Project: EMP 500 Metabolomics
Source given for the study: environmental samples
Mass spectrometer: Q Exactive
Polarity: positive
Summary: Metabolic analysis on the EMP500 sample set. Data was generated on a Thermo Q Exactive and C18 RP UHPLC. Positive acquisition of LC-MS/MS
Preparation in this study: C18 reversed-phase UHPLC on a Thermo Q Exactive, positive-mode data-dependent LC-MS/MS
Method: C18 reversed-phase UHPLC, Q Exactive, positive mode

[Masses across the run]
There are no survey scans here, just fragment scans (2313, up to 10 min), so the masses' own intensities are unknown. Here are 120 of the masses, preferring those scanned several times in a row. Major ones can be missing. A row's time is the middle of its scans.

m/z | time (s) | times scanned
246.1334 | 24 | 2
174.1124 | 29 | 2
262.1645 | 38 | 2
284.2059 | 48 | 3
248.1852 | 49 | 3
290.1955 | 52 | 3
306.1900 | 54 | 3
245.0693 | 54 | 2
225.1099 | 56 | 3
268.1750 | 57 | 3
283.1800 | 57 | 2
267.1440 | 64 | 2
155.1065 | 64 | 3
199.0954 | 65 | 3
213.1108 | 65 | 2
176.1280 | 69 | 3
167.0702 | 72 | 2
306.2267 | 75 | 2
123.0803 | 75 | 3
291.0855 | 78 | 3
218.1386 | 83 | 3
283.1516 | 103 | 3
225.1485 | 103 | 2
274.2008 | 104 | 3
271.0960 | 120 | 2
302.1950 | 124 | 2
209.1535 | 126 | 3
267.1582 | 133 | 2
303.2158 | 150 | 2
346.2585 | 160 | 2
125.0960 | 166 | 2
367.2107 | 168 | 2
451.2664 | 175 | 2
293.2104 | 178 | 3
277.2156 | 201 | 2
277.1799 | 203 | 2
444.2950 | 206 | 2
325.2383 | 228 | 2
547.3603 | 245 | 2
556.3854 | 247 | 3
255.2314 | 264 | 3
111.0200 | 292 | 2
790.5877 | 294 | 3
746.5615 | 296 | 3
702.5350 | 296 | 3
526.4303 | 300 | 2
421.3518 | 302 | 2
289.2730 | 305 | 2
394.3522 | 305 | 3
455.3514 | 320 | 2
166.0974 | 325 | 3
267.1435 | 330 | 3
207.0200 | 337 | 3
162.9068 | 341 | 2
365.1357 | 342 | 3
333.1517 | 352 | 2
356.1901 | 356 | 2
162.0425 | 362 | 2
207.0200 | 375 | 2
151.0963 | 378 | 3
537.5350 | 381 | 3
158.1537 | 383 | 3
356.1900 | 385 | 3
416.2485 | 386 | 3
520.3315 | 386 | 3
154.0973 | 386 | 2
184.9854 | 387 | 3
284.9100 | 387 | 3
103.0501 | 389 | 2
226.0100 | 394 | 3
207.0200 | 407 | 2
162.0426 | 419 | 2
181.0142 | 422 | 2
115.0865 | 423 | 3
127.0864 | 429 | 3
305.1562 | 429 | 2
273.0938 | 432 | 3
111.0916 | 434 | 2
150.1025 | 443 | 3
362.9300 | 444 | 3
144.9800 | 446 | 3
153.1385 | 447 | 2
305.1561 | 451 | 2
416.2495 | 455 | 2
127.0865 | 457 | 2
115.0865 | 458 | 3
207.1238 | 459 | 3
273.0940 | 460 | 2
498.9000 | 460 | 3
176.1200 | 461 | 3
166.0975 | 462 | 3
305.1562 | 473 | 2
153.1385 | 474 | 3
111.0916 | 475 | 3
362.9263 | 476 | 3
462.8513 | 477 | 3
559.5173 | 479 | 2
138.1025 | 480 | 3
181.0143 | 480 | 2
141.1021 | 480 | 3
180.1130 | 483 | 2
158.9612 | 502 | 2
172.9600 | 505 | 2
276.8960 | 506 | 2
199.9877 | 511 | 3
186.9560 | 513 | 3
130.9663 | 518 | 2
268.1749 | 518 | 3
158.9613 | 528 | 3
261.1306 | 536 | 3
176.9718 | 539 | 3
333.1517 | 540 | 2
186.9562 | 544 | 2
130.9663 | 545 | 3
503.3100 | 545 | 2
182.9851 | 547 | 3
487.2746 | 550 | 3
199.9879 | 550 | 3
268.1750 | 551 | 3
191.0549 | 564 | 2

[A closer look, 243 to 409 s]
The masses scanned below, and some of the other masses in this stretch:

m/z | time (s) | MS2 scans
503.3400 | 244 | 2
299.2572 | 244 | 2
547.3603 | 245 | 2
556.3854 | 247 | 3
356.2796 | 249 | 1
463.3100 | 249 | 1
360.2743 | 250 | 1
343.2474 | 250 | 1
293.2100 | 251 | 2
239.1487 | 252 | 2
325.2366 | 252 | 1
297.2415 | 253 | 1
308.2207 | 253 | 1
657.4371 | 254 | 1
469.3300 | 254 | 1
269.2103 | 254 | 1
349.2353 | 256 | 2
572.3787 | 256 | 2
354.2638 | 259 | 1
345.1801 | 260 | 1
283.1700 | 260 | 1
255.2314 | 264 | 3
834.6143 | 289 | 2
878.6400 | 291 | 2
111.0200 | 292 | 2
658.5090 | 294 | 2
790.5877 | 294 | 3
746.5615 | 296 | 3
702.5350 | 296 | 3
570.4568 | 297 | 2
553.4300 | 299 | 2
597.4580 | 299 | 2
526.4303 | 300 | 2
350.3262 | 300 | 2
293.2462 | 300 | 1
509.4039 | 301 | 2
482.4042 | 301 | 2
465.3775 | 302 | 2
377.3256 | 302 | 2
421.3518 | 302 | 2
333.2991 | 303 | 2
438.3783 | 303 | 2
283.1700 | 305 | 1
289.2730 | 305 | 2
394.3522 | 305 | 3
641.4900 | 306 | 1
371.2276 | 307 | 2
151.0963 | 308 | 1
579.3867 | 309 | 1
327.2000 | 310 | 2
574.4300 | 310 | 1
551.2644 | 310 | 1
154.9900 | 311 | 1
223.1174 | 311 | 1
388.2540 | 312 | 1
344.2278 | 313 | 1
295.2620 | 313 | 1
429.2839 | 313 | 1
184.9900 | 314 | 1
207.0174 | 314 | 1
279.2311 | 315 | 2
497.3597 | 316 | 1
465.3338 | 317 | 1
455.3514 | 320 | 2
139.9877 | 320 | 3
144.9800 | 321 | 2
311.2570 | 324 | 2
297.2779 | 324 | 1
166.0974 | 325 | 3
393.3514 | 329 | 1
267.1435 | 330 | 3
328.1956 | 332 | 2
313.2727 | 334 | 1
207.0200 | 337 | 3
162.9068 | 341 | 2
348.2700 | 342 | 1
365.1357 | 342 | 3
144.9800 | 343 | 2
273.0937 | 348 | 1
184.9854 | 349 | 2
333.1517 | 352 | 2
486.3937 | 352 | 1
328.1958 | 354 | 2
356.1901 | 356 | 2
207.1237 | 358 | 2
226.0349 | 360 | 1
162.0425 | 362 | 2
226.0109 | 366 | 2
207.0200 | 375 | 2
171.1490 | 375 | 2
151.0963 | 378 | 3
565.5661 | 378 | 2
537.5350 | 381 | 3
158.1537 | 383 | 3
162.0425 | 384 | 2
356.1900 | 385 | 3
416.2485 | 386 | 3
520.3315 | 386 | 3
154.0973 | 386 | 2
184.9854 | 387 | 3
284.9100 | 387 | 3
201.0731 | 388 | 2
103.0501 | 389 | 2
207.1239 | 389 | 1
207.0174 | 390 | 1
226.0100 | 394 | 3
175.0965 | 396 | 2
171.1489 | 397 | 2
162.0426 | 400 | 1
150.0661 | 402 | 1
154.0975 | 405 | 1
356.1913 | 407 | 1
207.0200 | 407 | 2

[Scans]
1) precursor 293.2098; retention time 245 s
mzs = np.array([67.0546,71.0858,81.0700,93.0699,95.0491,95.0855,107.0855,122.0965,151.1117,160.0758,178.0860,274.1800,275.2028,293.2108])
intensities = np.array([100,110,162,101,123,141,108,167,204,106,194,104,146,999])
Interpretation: Ion formula C18H29O3+; adduct and structure open. Possibly formed in the source. Estimated probability 1.00.
Peak formulas, by exact mass: 67.0546 C5H7+; 71.0858 C5H11+; 81.0700 C6H9+; 93.0699 C7H9+; 95.0491 C6H7O+; 95.0855 C7H11+; 107.0855 C8H11+; 151.1117 C10H15O+; 293.2108 precursor

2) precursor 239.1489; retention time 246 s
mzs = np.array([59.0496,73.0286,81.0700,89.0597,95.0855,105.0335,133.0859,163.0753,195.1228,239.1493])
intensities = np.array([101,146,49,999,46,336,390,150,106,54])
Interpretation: [M+H]+ of C10H22O6; probably pentaethylene glycol, OCCOCCOCCOCCOCCO or a near isomer. Estimated probability 0.73. Likely class: Organooxygen compounds.
Peak formulas, by exact mass: 59.0496 C3H7O+; 73.0286 C3H5O2+; 81.0700 C6H9+; 89.0597 C4H9O2+; 95.0855 C7H11+; 105.0335 C7H5O+; 133.0859 C6H13O3+; 195.1228 C8H19O5+ loss of C2H4O; 239.1493 precursor
Ranked candidates for C10H22O6 [M+H]+: pentaethylene glycol, OCCOCCOCCOCCOCCO 0.32; none of these 0.68

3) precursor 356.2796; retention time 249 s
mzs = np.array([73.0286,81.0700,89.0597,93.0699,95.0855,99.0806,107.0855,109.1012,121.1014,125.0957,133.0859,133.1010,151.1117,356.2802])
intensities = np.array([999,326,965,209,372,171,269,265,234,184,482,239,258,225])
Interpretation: Ion formula C20H38NO4+; adduct and structure open. Estimated probability 0.99.
Peak formulas, by exact mass: 73.0286 C3H5O2+; 81.0700 C6H9+; 93.0699 C7H9+; 95.0855 C7H11+; 99.0806 C6H11O+; 107.0855 C8H11+; 109.1012 C8H13+; 121.1014 C9H13+; 125.0957 C8H13O+; 133.1010 C10H13+; 151.1117 C10H15O+; 356.2802 precursor

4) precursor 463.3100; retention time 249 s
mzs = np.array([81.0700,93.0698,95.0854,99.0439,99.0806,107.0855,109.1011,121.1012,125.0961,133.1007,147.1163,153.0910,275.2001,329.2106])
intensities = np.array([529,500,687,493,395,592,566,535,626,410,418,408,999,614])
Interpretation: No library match. Formula candidates: C25H43N4O2S+, score 0.12. Low-mass fragments fit 147.1163 C11H15+, 133.1007 C10H13+, 125.0961 C8H13O+, 121.1012 C9H13+, 109.1011 C8H13+, 107.0855 C8H11+, 99.0806 C6H11O+, 95.0854 C7H11+, 93.0698 C7H9+, 81.0700 C6H9+.

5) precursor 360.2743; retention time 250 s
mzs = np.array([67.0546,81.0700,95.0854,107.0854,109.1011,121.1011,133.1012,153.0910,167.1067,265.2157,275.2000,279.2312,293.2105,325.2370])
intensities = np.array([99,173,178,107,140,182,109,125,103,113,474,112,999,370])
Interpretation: Ion formula C19H38NO5+; adduct and structure open. Estimated probability 1.00.
Peak formulas, by exact mass: 67.0546 C5H7+; 81.0700 C6H9+; 95.0854 C7H11+; 107.0854 C8H11+; 109.1011 C8H13+; 121.1011 C9H13+; 133.1012 C10H13+; 153.0910 C9H13O2+; 167.1067 C10H15O2+; 265.2157 C17H29O2+; 275.2000 C18H27O2+; 279.2312 C18H31O2+; 293.2105 C18H29O3+; 325.2370 C19H33O4+ loss of H2O + NH3

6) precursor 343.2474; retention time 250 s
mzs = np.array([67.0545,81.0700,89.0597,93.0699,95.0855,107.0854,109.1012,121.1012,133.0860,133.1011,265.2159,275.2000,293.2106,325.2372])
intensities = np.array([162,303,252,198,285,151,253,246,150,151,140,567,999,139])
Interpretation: Ion C19H35O5+, likely [M+H]+ of C19H34O5; structure open. Estimated probability 0.90.
Peak formulas, by exact mass: 67.0545 C5H7+; 81.0700 C6H9+; 93.0699 C7H9+; 95.0855 C7H11+; 107.0854 C8H11+; 109.1012 C8H13+; 121.1012 C9H13+; 133.1011 C10H13+; 265.2159 C17H29O2+ loss of C2H6O3; 275.2000 C18H27O2+; 293.2106 C18H29O3+; 325.2372 C19H33O4+ loss of H2O
Ranked candidates for C19H34O5 [M+H]+: 13-Hydroxy-9-methoxy-10-oxo-11-octadecenoic acid, CCCCCC(O)C=CC(=O)C(CCCCCCCC(=O)O)OC 0.09; none of these 0.91

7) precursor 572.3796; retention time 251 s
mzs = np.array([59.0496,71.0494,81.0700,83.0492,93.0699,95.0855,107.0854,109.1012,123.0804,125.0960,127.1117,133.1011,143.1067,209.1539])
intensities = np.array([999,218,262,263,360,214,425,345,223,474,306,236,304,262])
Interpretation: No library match. Formula candidates: C30H54NO9+, score 0.76. If C30H54NO9+: peaks explained: 209.1539 C13H21O2+, 143.1067 C8H15O2+, 133.1011 C10H13+, 127.1117 C8H15O+, 125.0960 C8H13O+, 123.0804 C8H11O+, 109.1012 C8H13+, 107.0854 C8H11+, 95.0855 C7H11+, 93.0699 C7H9+, 83.0492 C5H7O+, 81.0700 C6H9+, 71.0494 C4H7O+, 59.0496 C3H7O+.

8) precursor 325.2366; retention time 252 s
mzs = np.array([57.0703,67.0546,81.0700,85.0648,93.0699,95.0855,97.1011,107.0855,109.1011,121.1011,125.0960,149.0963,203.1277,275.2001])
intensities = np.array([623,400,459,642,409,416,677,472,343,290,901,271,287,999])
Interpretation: Elutes with scan 6, and the two masses fit one molecule, C19H34O5, as [M+H]+ there and [M+H-H2O]+ here. So this ion is probably C19H33O4+.
Peak formulas, by exact mass: 57.0703 C4H9+; 67.0546 C5H7+; 81.0700 C6H9+; 85.0648 C5H9O+; 93.0699 C7H9+; 95.0855 C7H11+; 97.1011 C7H13+; 107.0855 C8H11+; 109.1011 C8H13+; 121.1011 C9H13+; 125.0960 C8H13O+; 149.0963 C10H13O+; 203.1277 C10H19O4+; 275.2001 C18H27O2+

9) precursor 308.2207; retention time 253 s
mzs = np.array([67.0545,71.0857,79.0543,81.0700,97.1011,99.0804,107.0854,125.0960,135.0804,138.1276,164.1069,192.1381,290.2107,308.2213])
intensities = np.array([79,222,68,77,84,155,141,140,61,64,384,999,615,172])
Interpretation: Ion formula C18H30NO3+; adduct and structure open. Estimated probability 0.99.
Peak formulas, by exact mass: 67.0545 C5H7+; 71.0857 C5H11+; 79.0543 C6H7+; 81.0700 C6H9+; 97.1011 C7H13+; 99.0804 C6H11O+; 107.0854 C8H11+; 125.0960 C8H13O+; 135.0804 C9H11O+; 138.1276 C9H16N+; 164.1069 C10H14NO+; 192.1381 C12H18NO+; 290.2107 C18H28NO2+ loss of H2O; 308.2213 precursor

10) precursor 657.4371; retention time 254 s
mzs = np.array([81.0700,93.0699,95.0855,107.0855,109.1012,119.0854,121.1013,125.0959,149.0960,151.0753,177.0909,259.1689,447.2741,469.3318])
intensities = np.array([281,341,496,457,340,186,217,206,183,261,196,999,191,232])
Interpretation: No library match. Formula candidates: C39H61O8+, score 0.35. Low-mass fragments fit 149.0960 C10H13O+, 121.1013 C9H13+, 119.0854 C9H11+, 109.1012 C8H13+, 107.0855 C8H11+, 95.0855 C7H11+, 93.0699 C7H9+, 81.0700 C6H9+.

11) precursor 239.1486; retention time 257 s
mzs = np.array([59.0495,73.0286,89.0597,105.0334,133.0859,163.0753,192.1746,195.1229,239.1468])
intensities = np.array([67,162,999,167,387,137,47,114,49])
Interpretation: [M+H]+ of C10H22O6; probably pentaethylene glycol, OCCOCCOCCOCCOCCO or a near isomer. Estimated probability 0.73. Likely class: Organooxygen compounds.
Peak formulas, by exact mass: 59.0495 C3H7O+; 73.0286 C3H5O2+; 89.0597 C4H9O2+; 105.0334 C7H5O+; 133.0859 C6H13O3+; 195.1229 C8H19O5+ loss of C2H4O; 239.1468 precursor
Ranked candidates for C10H22O6 [M+H]+: pentaethylene glycol, OCCOCCOCCOCCOCCO 0.33; none of these 0.67

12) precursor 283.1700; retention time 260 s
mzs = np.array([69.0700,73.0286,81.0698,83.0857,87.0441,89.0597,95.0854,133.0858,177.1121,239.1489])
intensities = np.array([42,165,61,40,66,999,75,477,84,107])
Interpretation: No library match. No confident formula. Low-mass fragments fit 133.0858 C6H13O3+, 95.0854 C7H11+, 89.0597 C4H9O2+, 87.0441 C4H7O2+, 81.0698 C6H9+, 73.0286 C3H5O2+. Commonly read as 133.0858 (polyethylene glycol unit), 89.0597 (polyethylene glycol unit), though other structures fit.

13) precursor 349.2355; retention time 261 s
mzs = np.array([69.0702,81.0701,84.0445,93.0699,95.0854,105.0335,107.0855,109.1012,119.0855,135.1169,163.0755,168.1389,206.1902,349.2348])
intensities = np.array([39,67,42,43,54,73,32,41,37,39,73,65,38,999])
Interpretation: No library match. No confident formula. Low-mass fragments fit 168.1389 C10H18NO+, 135.1169 C10H15+, 119.0855 C9H11+, 109.1012 C8H13+, 107.0855 C8H11+, 95.0854 C7H11+, 93.0699 C7H9+, 84.0445 C4H6NO+, 81.0701 C6H9+, 69.0702 C5H9+. Commonly read as 84.0445 (glutamate or glutamine fragment), though other structures fit.

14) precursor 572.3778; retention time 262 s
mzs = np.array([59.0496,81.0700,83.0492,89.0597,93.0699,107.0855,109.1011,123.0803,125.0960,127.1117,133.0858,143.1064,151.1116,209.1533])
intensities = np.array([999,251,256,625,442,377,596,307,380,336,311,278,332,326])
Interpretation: Best ion formula, uncertain: C30H54NO9+. This ion alone may not settle the call. Estimated probability 0.68.
Peak formulas, by exact mass: 59.0496 C3H7O+; 81.0700 C6H9+; 83.0492 C5H7O+; 89.0597 C4H9O2+; 93.0699 C7H9+; 107.0855 C8H11+; 109.1011 C8H13+; 123.0803 C8H11O+; 125.0960 C8H13O+; 127.1117 C8H15O+; 133.0858 C6H13O3+; 143.1064 C8H15O2+; 151.1116 C10H15O+; 209.1533 C13H21O2+

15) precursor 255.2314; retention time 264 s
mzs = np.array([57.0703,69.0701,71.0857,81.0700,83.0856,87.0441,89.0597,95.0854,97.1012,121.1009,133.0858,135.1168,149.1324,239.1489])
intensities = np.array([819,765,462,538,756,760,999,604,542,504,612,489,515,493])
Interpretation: Ion C16H31O2+, likely [M+H]+ of C16H30O2; structure open. Estimated probability 0.74.
Peak formulas, by exact mass: 57.0703 C4H9+; 69.0701 C5H9+; 71.0857 C5H11+; 81.0700 C6H9+; 83.0856 C6H11+; 87.0441 C4H7O2+; 95.0854 C7H11+; 97.1012 C7H13+; 121.1009 C9H13+; 135.1168 C10H15+

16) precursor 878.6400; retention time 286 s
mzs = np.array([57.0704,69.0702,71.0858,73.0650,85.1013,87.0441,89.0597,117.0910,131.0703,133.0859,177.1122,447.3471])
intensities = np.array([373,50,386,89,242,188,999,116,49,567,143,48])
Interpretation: Tentatively CCCCCCCCCCCCCOCCOCCOCCOCCOCCOCCOCCOCCOCCOCCOCCOCCOCCOCCOCCO or a related isomer (C43H88O16, [M+NH4]+). Estimated probability 0.51. Likely class: Organooxygen compounds.
Peak formulas, by exact mass: 57.0704 C4H9+; 69.0702 C5H9+; 71.0858 C5H11+; 73.0650 C4H9O+; 85.1013 C6H13+; 87.0441 C4H7O2+; 89.0597 C4H9O2+; 117.0910 C6H13O2+; 131.0703 C6H11O3+; 133.0859 C6H13O3+; 177.1122 C8H17O4+; 447.3471 C28H47O4+
Ranked candidates for C43H88O16 [M+NH4]+: CCCCCCCCCCCCCOCCOCCOCCOCCOCCOCCOCCOCCOCCOCCOCCOCCOCCOCCOCCO 0.28; CC(C)CCCCCCCCCCOCCOCCOCCOCCOCCOCCOCCOCCOCCOCCOCCOCCOCCOCCOCCO 0.07; none of these 0.65

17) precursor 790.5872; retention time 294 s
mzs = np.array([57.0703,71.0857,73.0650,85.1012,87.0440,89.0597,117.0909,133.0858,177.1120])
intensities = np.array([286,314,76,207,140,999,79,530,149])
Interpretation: Ion C39H84NO14+, likely [M+NH4]+ of C39H80O14; structure open. Estimated probability 0.90. Likely class: Organooxygen compounds.
Peak formulas, by exact mass: 57.0703 C4H9+; 71.0857 C5H11+; 73.0650 C4H9O+; 85.1012 C6H13+; 87.0440 C4H7O2+; 89.0597 C4H9O2+; 117.0909 C6H13O2+; 133.0858 C6H13O3+; 177.1120 C8H17O4+
Ranked candidates for C39H80O14 [M+NH4]+: CCCCCCCCCCCCCOCCOCCOCCOCCOCCOCCOCCOCCOCCOCCOCCOCCOCCO 0.26; CC(C)CCCCCCCCCCOCCOCCOCCOCCOCCOCCOCCOCCOCCOCCOCCOCCOCCO 0.05; none of these 0.69

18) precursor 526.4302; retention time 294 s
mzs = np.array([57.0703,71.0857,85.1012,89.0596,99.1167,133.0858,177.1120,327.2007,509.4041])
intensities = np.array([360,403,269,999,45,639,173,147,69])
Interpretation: Tentatively CCCCCCCCCCCCCOCCOCCOCCOCCOCCOCCOCCO or a related isomer (C27H56O8, [M+NH4]+). Estimated probability 0.69. Likely class: Organooxygen compounds.
Peak formulas, by exact mass: 57.0703 C4H9+; 71.0857 C5H11+; 85.1012 C6H13+; 99.1167 C7H15+; 327.2007 C14H31O8+; 509.4041 C27H57O8+ loss of NH3

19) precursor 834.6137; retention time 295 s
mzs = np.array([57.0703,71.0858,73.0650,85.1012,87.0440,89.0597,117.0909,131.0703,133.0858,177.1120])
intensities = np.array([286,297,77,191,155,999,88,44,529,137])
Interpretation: Ion C41H88NO15+, likely [M+NH4]+ of C41H84O15; structure open. Estimated probability 0.83. Likely class: Organooxygen compounds.
Peak formulas, by exact mass: 57.0703 C4H9+; 71.0858 C5H11+; 73.0650 C4H9O+; 85.1012 C6H13+; 87.0440 C4H7O2+; 89.0597 C4H9O2+; 117.0909 C6H13O2+; 131.0703 C6H11O3+; 133.0858 C6H13O3+; 177.1120 C8H17O4+
Ranked candidates for C41H84O15 [M+NH4]+: CCCCCCCCCCCCCOCCOCCOCCOCCOCCOCCOCCOCCOCCOCCOCCOCCOCCOCCO 0.28; CC(C)CCCCCCCCCCOCCOCCOCCOCCOCCOCCOCCOCCOCCOCCOCCOCCOCCOCCO 0.06; none of these 0.66

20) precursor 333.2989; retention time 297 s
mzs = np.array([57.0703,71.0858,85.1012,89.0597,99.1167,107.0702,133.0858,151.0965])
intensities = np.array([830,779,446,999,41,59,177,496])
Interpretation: Tentatively 2-[2-(2-tridecoxyethoxy)ethoxy]ethanol, CCCCCCCCCCCCCOCCOCCOCCO or a related isomer (C19H40O4, [M+H]+). Estimated probability 0.65. Likely class: Organooxygen compounds.
Peak formulas, by exact mass: 57.0703 C4H9+; 71.0858 C5H11+; 85.1012 C6H13+; 99.1167 C7H15+; 107.0702 C4H11O3+; 151.0965 C6H15O4+

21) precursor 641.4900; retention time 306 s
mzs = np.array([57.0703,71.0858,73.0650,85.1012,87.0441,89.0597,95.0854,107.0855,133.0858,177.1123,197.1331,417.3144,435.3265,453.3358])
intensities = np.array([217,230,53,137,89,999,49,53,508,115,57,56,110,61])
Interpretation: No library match. No confident formula. Low-mass fragments fit 133.0858 C6H13O3+, 107.0855 C8H11+, 89.0597 C4H9O2+, 87.0441 C4H7O2+, 85.1012 C6H13+, 73.0650 C4H9O+, 71.0858 C5H11+, 57.0703 C4H9+. Commonly read as 133.0858 (polyethylene glycol unit), 89.0597 (polyethylene glycol unit), though other structures fit.

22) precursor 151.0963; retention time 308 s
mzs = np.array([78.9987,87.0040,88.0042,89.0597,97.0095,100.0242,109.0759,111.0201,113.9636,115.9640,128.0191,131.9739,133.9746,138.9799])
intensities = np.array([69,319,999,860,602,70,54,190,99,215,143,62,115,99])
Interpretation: Ion formula C6H15O4+; adduct and structure open. Possibly formed in the source. Some main peaks are unassigned, so the spectrum may be mixed.

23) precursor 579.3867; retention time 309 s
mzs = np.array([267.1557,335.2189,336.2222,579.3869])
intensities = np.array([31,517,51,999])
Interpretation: Best ion formula, uncertain: C31H56NaO8+. Estimated probability 0.61.
Peak formulas, by exact mass: 267.1557 C13H24NaO4+; 335.2189 C18H32NaO4+; 579.3869 precursor

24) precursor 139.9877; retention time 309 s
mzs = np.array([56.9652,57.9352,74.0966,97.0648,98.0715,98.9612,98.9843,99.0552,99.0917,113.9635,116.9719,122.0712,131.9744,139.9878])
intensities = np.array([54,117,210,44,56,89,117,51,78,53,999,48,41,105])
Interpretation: Probably not a sample metabolite as such: nickel adduct ion, NiC4H6N2+. Estimated probability 0.60.

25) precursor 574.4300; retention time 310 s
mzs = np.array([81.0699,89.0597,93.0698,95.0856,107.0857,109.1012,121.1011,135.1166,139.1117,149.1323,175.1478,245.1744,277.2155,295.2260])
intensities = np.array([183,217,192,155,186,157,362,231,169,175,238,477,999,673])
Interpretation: Best ion formula, uncertain: C31H60NO8+. The call may need more than this one scan. Estimated probability 0.62.
Peak formulas, by exact mass: 81.0699 C6H9+; 93.0698 C7H9+; 95.0856 C7H11+; 107.0857 C8H11+; 109.1012 C8H13+; 121.1011 C9H13+; 135.1166 C10H15+; 139.1117 C9H15O+; 149.1323 C11H17+; 175.1478 C13H19+; 245.1744 C13H25O4+; 277.2155 C18H29O2+; 295.2260 C18H31O3+

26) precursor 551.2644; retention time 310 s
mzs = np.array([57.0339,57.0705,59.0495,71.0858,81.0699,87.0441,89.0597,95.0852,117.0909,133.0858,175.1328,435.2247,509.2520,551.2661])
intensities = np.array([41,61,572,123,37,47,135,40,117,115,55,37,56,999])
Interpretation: Best ion formula, uncertain: C33H35N4O4+. This ion alone may not settle the call. Estimated probability 0.62.
Peak formulas, by exact mass: 57.0339 C3H5O+; 57.0705 C4H9+; 59.0495 C3H7O+; 71.0858 C5H11+; 81.0699 C6H9+; 87.0441 C4H7O2+; 95.0852 C7H11+; 117.0909 C6H13O2+; 175.1328 C9H19O3+; 509.2520 C31H33N4O3+ loss of C2H2O; 551.2661 precursor

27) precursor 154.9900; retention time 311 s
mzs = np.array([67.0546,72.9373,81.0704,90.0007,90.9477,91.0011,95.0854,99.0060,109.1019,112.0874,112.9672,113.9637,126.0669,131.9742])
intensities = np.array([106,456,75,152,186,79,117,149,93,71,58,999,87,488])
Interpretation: Likely inorganic or metal-containing ion. Estimated probability 0.80.

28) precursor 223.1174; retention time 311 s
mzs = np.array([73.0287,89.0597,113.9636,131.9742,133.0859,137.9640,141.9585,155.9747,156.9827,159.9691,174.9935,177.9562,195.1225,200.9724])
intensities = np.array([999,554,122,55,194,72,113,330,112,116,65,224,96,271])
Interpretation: Tentatively 2-[2-[2-(2-hydroxyethoxy)ethoxy]ethoxy]ethyl formate, O=COCCOCCOCCOCCO (C9H18O6, [M+H]+). Estimated probability 0.51. Likely class: Carboxylic acids and derivatives.
Peak formulas, by exact mass: 73.0287 C3H5O2+; 89.0597 C4H9O2+; 133.0859 C6H13O3+ loss of C3H6O3; 195.1225 C8H19O5+ loss of CO
Ranked candidates for C9H18O6 [M+H]+: 2-[2-[2-(2-hydroxyethoxy)ethoxy]ethoxy]ethyl formate, O=COCCOCCOCCOCCO 0.51; none of these 0.49

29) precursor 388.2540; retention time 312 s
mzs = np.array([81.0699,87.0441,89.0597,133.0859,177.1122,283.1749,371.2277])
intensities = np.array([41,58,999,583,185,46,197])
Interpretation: Likely Octaethylene glycol, OCCOCCOCCOCCOCCOCCOCCOCCO (C16H34O9, [M+NH4]+). Estimated probability 0.89. Likely class: Organooxygen compounds.
Peak formulas, by exact mass: 81.0699 C6H9+; 87.0441 C4H7O2+; 89.0597 C4H9O2+ (*CCOCCO); 133.0859 C6H13O3+ (*CCOCCOCCO); 177.1122 C8H17O4+ (*CCOCCOCCOCCO); 283.1749 C12H27O7+ (*OCCOCCOCCOCCOCCOCCO); 371.2277 C16H35O9+ loss of NH3
Ranked candidates for C16H34O9 [M+NH4]+: Octaethylene glycol, OCCOCCOCCOCCOCCOCCOCCOCCO 0.89; none of these 0.11

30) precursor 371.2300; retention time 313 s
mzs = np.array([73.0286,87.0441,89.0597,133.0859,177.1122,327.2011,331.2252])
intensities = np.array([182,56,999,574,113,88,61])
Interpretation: [M+H]+ of C16H34O9; probably Octaethylene glycol, OCCOCCOCCOCCOCCOCCOCCOCCO or a near isomer. Estimated probability 0.77.
Peak formulas, by exact mass: 73.0286 C3H5O2+; 87.0441 C4H7O2+; 89.0597 C4H9O2+; 133.0859 C6H13O3+; 177.1122 C8H17O4+; 327.2011 C14H31O8+ loss of C2H4O
Ranked candidates for C16H34O9 [M+H]+: Octaethylene glycol, OCCOCCOCCOCCOCCOCCOCCOCCO 0.46; none of these 0.54

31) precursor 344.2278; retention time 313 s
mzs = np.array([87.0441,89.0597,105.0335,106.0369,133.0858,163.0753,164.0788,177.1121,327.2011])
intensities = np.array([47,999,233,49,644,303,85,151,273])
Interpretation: Tentatively heptaethylene glycol, OCCOCCOCCOCCOCCOCCOCCO (C14H30O8, [M+NH4]+). Estimated probability 0.61. Likely class: Organooxygen compounds.
Peak formulas, by exact mass: 87.0441 C4H7O2+; 89.0597 C4H9O2+; 105.0335 C7H5O+; 133.0858 C6H13O3+; 163.0753 C10H11O2+; 177.1121 C8H17O4+; 327.2011 C14H31O8+ loss of NH3
Ranked candidates for C14H30O8 [M+NH4]+: heptaethylene glycol, OCCOCCOCCOCCOCCOCCOCCO 0.61; none of these 0.39

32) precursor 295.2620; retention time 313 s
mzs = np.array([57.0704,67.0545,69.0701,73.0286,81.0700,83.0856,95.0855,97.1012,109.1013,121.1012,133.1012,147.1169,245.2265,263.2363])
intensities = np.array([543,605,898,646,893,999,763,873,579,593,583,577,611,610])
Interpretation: A weak lead: FA 18:1;O methyl ester, C19H36O3, [M+H-H2O]+. Estimated probability 0.65.
Peak formulas, by exact mass: 57.0704 C4H9+; 67.0545 C5H7+; 69.0701 C5H9+; 73.0286 C3H5O2+; 81.0700 C6H9+; 83.0856 C6H11+; 95.0855 C7H11+; 97.1012 C7H13+; 109.1013 C8H13+; 121.1012 C9H13+; 133.1012 C10H13+; 147.1169 C11H15+; 245.2265 C18H29+; 263.2363 C18H31O+ loss of CH4O

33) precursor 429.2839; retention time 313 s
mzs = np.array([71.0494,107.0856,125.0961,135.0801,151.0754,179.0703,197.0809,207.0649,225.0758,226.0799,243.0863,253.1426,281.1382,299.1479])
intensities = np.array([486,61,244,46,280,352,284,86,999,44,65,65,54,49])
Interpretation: Ion C23H41O7+, likely [M+H]+ of C23H40O7; structure open. Estimated probability 0.89.
Peak formulas, by exact mass: 71.0494 C4H7O+; 107.0856 C8H11+; 125.0961 C8H13O+; 135.0801 C9H11O+; 151.0754 C9H11O2+; 179.0703 C10H11O3+; 197.0809 C10H13O4+; 207.0649 C11H11O4+; 225.0758 C11H13O5+; 243.0863 C11H15O6+; 253.1426 C14H21O4+; 299.1479 C15H23O6+

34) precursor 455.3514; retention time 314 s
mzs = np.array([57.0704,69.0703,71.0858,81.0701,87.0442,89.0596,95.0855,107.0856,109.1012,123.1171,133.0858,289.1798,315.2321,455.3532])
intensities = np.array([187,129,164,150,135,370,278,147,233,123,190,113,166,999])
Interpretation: Ion formula C30H47O3+; adduct and structure open. Estimated probability 0.95.
Peak formulas, by exact mass: 57.0704 C4H9+; 69.0703 C5H9+; 71.0858 C5H11+; 81.0701 C6H9+; 87.0442 C4H7O2+; 95.0855 C7H11+; 107.0856 C8H11+; 109.1012 C8H13+; 123.1171 C9H15+; 289.1798 C18H25O3+; 315.2321 C21H31O2+; 455.3532 precursor

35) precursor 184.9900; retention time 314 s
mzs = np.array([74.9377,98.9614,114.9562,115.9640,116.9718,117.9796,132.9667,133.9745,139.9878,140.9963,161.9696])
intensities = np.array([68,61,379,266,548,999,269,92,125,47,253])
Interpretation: Likely inorganic or metal-containing ion. Estimated probability 0.80.

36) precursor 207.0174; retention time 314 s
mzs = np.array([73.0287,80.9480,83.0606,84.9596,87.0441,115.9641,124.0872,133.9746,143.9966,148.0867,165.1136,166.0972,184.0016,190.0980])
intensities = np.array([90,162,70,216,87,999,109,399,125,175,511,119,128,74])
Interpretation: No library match. No confident formula. Low-mass fragments fit 87.0441 C4H7O2+, 83.0606 C4H7N2+, 73.0287 C3H5O2+.

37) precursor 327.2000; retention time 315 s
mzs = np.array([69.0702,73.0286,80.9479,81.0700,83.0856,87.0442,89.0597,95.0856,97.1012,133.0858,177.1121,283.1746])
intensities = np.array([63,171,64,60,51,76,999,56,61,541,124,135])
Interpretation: Likely heptaethylene glycol, OCCOCCOCCOCCOCCOCCOCCO (C14H30O8, [M+H]+). Estimated probability 0.72. Likely class: Organooxygen compounds.
Peak formulas, by exact mass: 69.0702 C5H9+; 73.0286 C3H5O2+; 81.0700 C6H9+; 83.0856 C6H11+; 87.0442 C4H7O2+; 89.0597 C4H9O2+ (*CCOCCO); 95.0856 C7H11+; 97.1012 C7H13+; 133.0858 C6H13O3+ (*CCOCCOCCO); 177.1121 C8H17O4+ (*CCOCCOCCOCCO); 283.1746 C12H27O7+ loss of C2H4O
Ranked candidates for C14H30O8 [M+H]+: heptaethylene glycol, OCCOCCOCCOCCOCCOCCOCCO 0.72; none of these 0.28

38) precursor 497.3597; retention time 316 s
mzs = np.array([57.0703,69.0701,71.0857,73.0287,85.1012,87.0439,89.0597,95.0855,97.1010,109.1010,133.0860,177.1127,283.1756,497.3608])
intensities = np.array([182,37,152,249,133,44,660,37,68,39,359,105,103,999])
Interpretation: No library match. Formula candidates: C25H54O7P+, score 0.37; C27H49N2O6+, score 0.12. Low-mass fragments fit 133.0860 C6H13O3+, 109.1010 C8H13+, 97.1010 C7H13+, 95.0855 C7H11+, 89.0597 C4H9O2+, 87.0439 C4H7O2+, 85.1012 C6H13+, 73.0287 C3H5O2+, 71.0857 C5H11+, 69.0701 C5H9+, 57.0703 C4H9+. Commonly read as 133.0860 (polyethylene glycol unit), 89.0597 (polyethylene glycol unit), though other structures fit.

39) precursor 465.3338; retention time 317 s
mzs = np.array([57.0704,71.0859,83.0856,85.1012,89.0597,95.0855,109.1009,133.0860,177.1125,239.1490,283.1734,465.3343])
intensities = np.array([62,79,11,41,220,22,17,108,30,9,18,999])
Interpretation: Ion C29H46NaO3+, likely [M+Na]+ of C29H46O3; structure open. This ion alone may not settle the call. Estimated probability 0.73.
Peak formulas, by exact mass: 57.0704 C4H9+; 71.0859 C5H11+; 83.0856 C6H11+; 85.1012 C6H13+; 95.0855 C7H11+; 109.1009 C8H13+; 465.3343 precursor

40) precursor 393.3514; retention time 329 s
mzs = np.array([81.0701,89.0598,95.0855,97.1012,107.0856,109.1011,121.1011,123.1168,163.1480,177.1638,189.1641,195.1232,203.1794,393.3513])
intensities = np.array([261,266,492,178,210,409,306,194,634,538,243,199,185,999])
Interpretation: Ion formula C29H45+; adduct and structure open. Estimated probability 1.00.
Peak formulas, by exact mass: 81.0701 C6H9+; 95.0855 C7H11+; 97.1012 C7H13+; 107.0856 C8H11+; 109.1011 C8H13+; 121.1011 C9H13+; 123.1168 C9H15+; 163.1480 C12H19+; 177.1638 C13H21+; 189.1641 C14H21+; 203.1794 C15H23+; 393.3513 precursor

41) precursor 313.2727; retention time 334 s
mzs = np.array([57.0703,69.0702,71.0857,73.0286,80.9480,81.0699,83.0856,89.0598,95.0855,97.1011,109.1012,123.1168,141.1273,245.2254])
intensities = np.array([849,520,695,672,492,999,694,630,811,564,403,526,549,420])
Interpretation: Level 3: related to the [M+H-H2O]+ ion of 9,10-Dihydroxystearic acid, CCCCCCCCC(O)C(O)CCCCCCCC(=O)O, with +CH2 (+14.0157 Da). Ion formula C19H37O3+. The formula is firmer than the structure.
Peak formulas, by exact mass: 57.0703 C4H9+; 69.0702 C5H9+; 71.0857 C5H11+; 81.0699 C6H9+; 83.0856 C6H11+; 95.0855 C7H11+; 97.1011 C7H13+; 109.1012 C8H13+; 123.1168 C9H15+; 141.1273 C9H17O+; 245.2254 C18H29+

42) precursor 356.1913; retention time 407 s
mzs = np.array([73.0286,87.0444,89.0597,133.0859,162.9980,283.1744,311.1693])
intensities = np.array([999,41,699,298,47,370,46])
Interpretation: Best ion formula, uncertain: C14H30NO9+. Estimated probability 0.51.
Peak formulas, by exact mass: 73.0286 C3H5O2+; 87.0444 C4H7O2+; 89.0597 C4H9O2+; 133.0859 C6H13O3+; 283.1744 C12H27O7+ loss of C2H3NO2; 311.1693 C13H27O8+ loss of CH3NO
Ranked candidates for C14H26O9 [M+NH4]+: O=COCCOCCOCCOCCOCCOCCOC=O (in silico) 0.09; O=C(O)CCOCCOCCOCCOCCOCCC(=O)O 0.04; none of these 0.87

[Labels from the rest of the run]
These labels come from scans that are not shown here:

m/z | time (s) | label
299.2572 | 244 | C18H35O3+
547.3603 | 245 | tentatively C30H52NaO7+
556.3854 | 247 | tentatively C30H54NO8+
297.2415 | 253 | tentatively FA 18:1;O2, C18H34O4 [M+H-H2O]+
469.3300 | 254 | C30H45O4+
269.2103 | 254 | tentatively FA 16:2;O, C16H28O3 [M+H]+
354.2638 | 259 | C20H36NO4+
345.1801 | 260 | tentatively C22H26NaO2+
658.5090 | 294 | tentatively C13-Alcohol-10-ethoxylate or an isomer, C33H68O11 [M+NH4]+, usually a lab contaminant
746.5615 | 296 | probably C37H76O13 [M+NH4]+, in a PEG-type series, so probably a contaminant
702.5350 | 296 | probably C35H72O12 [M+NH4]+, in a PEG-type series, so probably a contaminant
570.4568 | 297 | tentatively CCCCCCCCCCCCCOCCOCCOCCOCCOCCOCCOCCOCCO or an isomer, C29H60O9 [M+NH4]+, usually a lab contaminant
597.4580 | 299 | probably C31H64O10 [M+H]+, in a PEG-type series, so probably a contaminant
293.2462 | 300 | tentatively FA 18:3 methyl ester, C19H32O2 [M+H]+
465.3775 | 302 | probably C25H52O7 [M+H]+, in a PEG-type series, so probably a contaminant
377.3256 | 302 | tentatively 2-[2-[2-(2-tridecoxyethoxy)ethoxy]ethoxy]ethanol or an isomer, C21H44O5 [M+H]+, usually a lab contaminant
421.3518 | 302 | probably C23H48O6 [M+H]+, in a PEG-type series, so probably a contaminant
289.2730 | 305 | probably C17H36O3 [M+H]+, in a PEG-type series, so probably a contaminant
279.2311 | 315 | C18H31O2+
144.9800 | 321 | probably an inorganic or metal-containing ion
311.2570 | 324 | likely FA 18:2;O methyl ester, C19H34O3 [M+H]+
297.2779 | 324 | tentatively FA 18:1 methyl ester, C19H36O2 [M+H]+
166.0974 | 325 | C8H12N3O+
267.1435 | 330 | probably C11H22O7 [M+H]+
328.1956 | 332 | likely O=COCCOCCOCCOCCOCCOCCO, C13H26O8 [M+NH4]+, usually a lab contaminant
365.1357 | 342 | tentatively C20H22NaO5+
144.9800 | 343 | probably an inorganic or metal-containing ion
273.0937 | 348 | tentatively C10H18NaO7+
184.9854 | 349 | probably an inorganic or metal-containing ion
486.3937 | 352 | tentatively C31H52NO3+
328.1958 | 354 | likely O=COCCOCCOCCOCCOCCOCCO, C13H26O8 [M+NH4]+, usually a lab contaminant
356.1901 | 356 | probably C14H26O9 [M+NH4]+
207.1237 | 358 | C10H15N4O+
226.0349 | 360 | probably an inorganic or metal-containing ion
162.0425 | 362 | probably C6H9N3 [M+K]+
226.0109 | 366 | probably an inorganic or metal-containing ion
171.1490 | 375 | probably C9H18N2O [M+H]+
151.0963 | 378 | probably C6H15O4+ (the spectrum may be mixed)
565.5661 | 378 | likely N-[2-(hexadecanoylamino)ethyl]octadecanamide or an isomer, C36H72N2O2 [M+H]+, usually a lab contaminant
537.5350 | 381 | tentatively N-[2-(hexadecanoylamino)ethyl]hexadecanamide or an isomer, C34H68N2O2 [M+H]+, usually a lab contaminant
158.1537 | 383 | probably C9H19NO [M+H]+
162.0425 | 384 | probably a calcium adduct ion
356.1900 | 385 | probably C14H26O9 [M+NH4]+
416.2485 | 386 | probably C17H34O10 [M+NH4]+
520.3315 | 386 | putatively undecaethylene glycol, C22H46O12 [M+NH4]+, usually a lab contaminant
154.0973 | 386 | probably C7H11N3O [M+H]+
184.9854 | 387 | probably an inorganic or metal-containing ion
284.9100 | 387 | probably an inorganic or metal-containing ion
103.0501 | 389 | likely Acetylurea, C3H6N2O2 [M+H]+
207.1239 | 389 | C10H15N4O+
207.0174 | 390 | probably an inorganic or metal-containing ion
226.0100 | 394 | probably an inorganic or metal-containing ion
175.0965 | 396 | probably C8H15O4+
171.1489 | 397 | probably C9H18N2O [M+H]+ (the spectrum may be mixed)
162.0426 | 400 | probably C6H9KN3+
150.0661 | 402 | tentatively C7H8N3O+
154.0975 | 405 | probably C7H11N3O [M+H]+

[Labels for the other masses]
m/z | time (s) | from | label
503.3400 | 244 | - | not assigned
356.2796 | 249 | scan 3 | C20H38NO4+
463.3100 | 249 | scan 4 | not assigned
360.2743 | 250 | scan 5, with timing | probably [M+NH4]+ of the molecule that gives 343.2474 (C19H34O5)
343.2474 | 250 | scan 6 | probably C19H34O5 [M+H]+
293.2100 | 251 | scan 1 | C18H29O3+
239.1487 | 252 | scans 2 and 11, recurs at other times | likely pentaethylene glycol or an isomer, C10H22O6 [M+H]+, usually a lab contaminant (perhaps background, or a peak's tail)
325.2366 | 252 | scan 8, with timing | probably [M+H-H2O]+ of the molecule that gives 343.2474 (C19H34O5)
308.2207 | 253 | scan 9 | C18H30NO3+
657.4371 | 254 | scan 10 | not assigned
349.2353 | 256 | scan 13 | not assigned
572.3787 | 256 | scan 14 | tentatively C30H54NO9+
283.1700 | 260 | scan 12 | not assigned
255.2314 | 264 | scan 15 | probably C16H30O2 [M+H]+
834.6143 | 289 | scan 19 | probably C41H84O15 [M+NH4]+, in a PEG-type series, so probably a contaminant
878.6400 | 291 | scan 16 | tentatively CCCCCCCCCCCCCOCCOCCOCCOCCOCCOCCOCCOCCOCCOCCOCCOCCOCCOCCOCCO or an isomer, C43H88O16 [M+NH4]+, usually a lab contaminant
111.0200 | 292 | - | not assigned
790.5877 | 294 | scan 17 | probably C39H80O14 [M+NH4]+, in a PEG-type series, so probably a contaminant
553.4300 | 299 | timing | probably [M+H]+ of the molecule that gives 570.4568 (tentatively CCCCCCCCCCCCCOCCOCCOCCOCCOCCOCCOCCOCCO or an isomer), usually a lab contaminant
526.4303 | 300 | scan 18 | tentatively CCCCCCCCCCCCCOCCOCCOCCOCCOCCOCCOCCO or an isomer, C27H56O8 [M+NH4]+, usually a lab contaminant
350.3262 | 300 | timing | probably [M+NH4]+ of the molecule that gives 333.2991 (tentatively 2-[2-(2-tridecoxyethoxy)ethoxy]ethanol or an isomer), usually a lab contaminant
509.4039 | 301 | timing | probably [M+H]+ of the molecule that gives 526.4303 (tentatively CCCCCCCCCCCCCOCCOCCOCCOCCOCCOCCOCCO or an isomer), usually a lab contaminant
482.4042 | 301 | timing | probably [M+NH4]+ of the molecule that gives 465.3775 (C25H52O7), in a PEG-type series, so probably a contaminant
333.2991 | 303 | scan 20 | tentatively 2-[2-(2-tridecoxyethoxy)ethoxy]ethanol or an isomer, C19H40O4 [M+H]+, usually a lab contaminant
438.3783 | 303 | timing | probably [M+NH4]+ of the molecule that gives 421.3518 (C23H48O6), in a PEG-type series, so probably a contaminant
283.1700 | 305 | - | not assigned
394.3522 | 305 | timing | probably [M+NH4]+ of the molecule that gives 377.3256 (C21H44O5), usually a lab contaminant
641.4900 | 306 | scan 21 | not assigned
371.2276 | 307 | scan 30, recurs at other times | likely Octaethylene glycol or an isomer, C16H34O9 [M+H]+, usually a lab contaminant (perhaps background, or a peak's tail)
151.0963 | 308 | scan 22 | probably C6H15O4+ (the spectrum may be mixed)
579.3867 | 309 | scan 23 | tentatively C31H56NaO8+
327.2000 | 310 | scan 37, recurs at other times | likely heptaethylene glycol, C14H30O8 [M+H]+, usually a lab contaminant (perhaps background, or a peak's tail)
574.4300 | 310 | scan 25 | tentatively C31H60NO8+
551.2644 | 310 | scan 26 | tentatively C33H35N4O4+
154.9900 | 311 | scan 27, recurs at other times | probably an inorganic or metal-containing ion (perhaps background, or a peak's tail)
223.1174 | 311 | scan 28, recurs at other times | tentatively 2-[2-[2-(2-hydroxyethoxy)ethoxy]ethoxy]ethyl formate, C9H18O6 [M+H]+, usually a lab contaminant (perhaps background, or a peak's tail)
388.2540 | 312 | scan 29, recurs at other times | likely Octaethylene glycol, C16H34O9 [M+NH4]+, usually a lab contaminant (perhaps background, or a peak's tail)
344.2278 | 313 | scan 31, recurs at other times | tentatively heptaethylene glycol, C14H30O8 [M+NH4]+, usually a lab contaminant (perhaps background, or a peak's tail)
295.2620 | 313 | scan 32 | tentatively FA 18:1;O methyl ester, C19H36O3 [M+H-H2O]+
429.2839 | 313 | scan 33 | probably C23H40O7 [M+H]+
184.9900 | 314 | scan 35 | probably an inorganic or metal-containing ion
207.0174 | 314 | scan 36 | not assigned
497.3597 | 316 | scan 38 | not assigned
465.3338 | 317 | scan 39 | probably C29H46O3 [M+Na]+
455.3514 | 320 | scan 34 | C30H47O3+
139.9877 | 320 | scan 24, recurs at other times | probably a nickel adduct ion (perhaps background, or a peak's tail)
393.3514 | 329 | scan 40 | C29H45+
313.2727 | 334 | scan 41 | C19H37O3+
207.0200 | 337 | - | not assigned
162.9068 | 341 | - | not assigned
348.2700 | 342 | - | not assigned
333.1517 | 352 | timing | probably [M+Na]+ of the molecule that gives 328.1958 (likely O=COCCOCCOCCOCCOCCOCCO), usually a lab contaminant
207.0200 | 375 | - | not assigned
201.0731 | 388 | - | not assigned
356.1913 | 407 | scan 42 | tentatively C14H30NO9+
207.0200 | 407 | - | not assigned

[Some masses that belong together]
- At 250 s, 3 masses probably come from one molecule, C19H34O5: 343.2474 [M+H]+, 360.2743 [M+NH4]+ and 325.2366 [M+H-H2O]+.
- At 297 s, 2 masses probably come from one molecule, tentatively CCCCCCCCCCCCCOCCOCCOCCOCCOCCOCCOCCOCCO or an isomer (C29H60O9), usually a lab contaminant: 570.4568 [M+NH4]+ and 553.4300 [M+H]+.
- At 300 s, 2 masses probably come from one molecule, tentatively CCCCCCCCCCCCCOCCOCCOCCOCCOCCOCCOCCO or an isomer (C27H56O8), usually a lab contaminant: 526.4303 [M+NH4]+ and 509.4039 [M+H]+.
- At 302 s, 2 masses probably come from one molecule, C25H52O7, in a PEG-type series, so probably a contaminant: 465.3775 [M+H]+ and 482.4042 [M+NH4]+.
- At 302 s, 2 masses probably come from one molecule, tentatively 2-[2-[2-(2-tridecoxyethoxy)ethoxy]ethoxy]ethanol or an isomer (C21H44O5), usually a lab contaminant: 377.3256 [M+H]+ and 394.3522 [M+NH4]+.
- At 302 s, 2 masses probably come from one molecule, C23H48O6, in a PEG-type series, so probably a contaminant: 421.3518 [M+H]+ and 438.3783 [M+NH4]+.
- At 303 s, 2 masses probably come from one molecule, tentatively 2-[2-(2-tridecoxyethoxy)ethoxy]ethanol or an isomer (C19H40O4), usually a lab contaminant: 333.2991 [M+H]+ and 350.3262 [M+NH4]+.
- At 354 s, 2 masses probably come from one molecule, likely O=COCCOCCOCCOCCOCCOCCO (C13H26O8), usually a lab contaminant: 328.1958 [M+NH4]+ and 333.1517 [M+Na]+.